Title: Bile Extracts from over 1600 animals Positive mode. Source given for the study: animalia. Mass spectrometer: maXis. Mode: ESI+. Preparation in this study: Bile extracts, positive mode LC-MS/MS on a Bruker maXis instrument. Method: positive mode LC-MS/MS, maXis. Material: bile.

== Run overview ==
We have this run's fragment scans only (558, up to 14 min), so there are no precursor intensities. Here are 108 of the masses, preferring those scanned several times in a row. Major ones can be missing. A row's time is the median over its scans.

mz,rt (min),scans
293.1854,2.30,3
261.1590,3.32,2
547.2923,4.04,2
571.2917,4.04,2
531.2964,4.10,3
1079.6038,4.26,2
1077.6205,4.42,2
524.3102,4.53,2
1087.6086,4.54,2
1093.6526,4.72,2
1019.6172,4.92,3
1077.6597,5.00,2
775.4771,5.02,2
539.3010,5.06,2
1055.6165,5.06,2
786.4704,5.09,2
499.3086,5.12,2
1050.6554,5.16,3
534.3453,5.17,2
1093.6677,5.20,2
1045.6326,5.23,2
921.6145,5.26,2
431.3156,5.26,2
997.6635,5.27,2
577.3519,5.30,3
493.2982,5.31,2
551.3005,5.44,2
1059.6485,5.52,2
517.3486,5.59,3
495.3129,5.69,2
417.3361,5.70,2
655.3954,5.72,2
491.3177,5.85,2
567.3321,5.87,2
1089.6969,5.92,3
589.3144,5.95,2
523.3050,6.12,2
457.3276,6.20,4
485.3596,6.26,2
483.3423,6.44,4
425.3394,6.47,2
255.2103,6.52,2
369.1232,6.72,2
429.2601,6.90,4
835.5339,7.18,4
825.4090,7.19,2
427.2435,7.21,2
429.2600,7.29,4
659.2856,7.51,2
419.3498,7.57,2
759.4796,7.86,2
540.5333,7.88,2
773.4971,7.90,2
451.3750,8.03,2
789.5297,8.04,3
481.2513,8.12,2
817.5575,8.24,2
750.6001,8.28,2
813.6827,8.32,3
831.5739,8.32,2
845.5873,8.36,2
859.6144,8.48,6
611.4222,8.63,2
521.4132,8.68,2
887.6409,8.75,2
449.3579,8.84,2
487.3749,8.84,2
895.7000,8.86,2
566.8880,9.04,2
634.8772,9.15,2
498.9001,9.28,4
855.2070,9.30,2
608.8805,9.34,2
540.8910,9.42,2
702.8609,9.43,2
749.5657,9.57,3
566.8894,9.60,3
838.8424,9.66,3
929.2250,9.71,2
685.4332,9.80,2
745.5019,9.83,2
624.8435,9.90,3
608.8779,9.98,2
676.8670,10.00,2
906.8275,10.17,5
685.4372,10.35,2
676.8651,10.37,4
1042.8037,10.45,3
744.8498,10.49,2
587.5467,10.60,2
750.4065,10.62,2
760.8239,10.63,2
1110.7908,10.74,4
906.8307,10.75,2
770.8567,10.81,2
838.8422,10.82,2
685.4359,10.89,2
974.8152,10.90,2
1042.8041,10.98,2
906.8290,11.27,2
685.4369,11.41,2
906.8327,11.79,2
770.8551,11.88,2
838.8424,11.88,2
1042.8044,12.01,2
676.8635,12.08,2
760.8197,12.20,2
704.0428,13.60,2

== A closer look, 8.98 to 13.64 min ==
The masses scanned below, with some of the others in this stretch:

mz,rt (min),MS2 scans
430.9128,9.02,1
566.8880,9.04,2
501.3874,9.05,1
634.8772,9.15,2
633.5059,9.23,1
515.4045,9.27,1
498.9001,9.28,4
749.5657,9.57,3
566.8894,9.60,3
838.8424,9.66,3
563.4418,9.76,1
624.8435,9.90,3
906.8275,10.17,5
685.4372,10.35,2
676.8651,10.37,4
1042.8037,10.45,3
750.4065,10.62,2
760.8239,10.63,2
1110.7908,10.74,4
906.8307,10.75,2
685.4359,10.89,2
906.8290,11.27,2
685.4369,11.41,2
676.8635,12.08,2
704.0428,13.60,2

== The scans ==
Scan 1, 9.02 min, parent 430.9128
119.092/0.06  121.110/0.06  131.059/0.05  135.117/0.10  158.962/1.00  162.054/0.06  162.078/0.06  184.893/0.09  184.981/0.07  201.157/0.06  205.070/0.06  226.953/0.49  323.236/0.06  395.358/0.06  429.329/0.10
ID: Reads as salt cluster ion.

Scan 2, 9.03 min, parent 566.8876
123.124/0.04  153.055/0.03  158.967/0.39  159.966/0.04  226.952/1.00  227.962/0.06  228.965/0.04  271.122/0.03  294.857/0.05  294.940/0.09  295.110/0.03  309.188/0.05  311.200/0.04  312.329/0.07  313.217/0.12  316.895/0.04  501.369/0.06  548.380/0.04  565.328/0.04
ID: Reads as salt cluster ion.

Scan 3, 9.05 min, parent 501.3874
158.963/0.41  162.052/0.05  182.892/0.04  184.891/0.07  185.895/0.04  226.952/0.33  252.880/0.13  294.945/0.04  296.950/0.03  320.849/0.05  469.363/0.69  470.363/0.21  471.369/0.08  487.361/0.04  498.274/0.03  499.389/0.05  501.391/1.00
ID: Tentative composition C30H54NaO4+. A better scan would help confirm this.

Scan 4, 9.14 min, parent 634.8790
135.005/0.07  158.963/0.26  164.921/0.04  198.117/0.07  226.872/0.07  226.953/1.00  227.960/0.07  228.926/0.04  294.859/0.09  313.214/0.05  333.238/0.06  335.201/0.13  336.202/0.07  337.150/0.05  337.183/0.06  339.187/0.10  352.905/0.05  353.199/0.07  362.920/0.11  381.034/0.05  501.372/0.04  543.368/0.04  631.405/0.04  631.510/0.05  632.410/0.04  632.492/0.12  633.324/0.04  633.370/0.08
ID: Reads as salt cluster ion. A better scan would help confirm this.

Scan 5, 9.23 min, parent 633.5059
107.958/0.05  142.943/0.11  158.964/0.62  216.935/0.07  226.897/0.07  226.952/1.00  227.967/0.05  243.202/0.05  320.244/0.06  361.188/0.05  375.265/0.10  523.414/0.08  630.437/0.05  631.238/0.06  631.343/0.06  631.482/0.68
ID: The ion is C37H70NaO6+. A better scan would help confirm this. Much of the strong signal is not assigned to this ion.

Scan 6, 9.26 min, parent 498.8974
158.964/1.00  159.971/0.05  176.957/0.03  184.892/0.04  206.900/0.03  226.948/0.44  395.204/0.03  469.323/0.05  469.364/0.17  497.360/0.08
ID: Reads as salt cluster ion.

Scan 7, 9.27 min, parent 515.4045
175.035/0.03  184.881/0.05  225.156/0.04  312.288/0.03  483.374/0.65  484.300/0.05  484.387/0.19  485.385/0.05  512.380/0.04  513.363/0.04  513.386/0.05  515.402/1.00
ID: Formula candidates: C28H55N2O6+, score 0.20.

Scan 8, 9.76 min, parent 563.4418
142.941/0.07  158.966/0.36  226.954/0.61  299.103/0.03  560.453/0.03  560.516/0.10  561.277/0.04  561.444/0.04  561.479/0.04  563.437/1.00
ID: Tentative composition C36H60NaO3+. This ion alone may not settle the call.

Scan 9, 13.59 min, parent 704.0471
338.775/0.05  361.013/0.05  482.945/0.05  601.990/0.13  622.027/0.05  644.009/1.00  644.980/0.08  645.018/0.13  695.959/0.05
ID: Best formula C18H20F3N3O23 as [M+H]+; not identified further.
Assigned peaks:
- 601.990 C14H14F2NO23+
- 644.009 C15H16F2N3O23+ (C3H5F lost)
- 644.980 C15H12F3N2O23+ (C3H9N lost)
- 645.018 C16H16F3N2O22+ (C2H5NO lost)

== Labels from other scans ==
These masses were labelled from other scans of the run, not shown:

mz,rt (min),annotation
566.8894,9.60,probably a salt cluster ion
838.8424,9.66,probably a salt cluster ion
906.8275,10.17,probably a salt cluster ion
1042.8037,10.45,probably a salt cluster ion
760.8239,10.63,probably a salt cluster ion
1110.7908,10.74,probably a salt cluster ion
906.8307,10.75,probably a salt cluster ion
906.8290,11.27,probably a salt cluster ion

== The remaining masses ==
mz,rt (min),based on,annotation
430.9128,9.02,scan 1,probably a salt cluster ion
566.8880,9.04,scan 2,probably a salt cluster ion
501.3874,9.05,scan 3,tentatively C30H54NaO4+
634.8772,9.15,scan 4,probably a salt cluster ion
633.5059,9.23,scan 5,probably C37H70NaO6+ (the spectrum may be mixed)
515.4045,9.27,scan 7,unknown
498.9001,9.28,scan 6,probably a salt cluster ion
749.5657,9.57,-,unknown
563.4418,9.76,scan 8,tentatively C36H60NaO3+
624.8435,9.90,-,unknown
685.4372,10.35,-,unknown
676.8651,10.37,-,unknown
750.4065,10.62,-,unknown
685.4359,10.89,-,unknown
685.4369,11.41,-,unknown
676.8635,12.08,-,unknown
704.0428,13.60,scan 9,probably C18H20F3N3O23 [M+H]+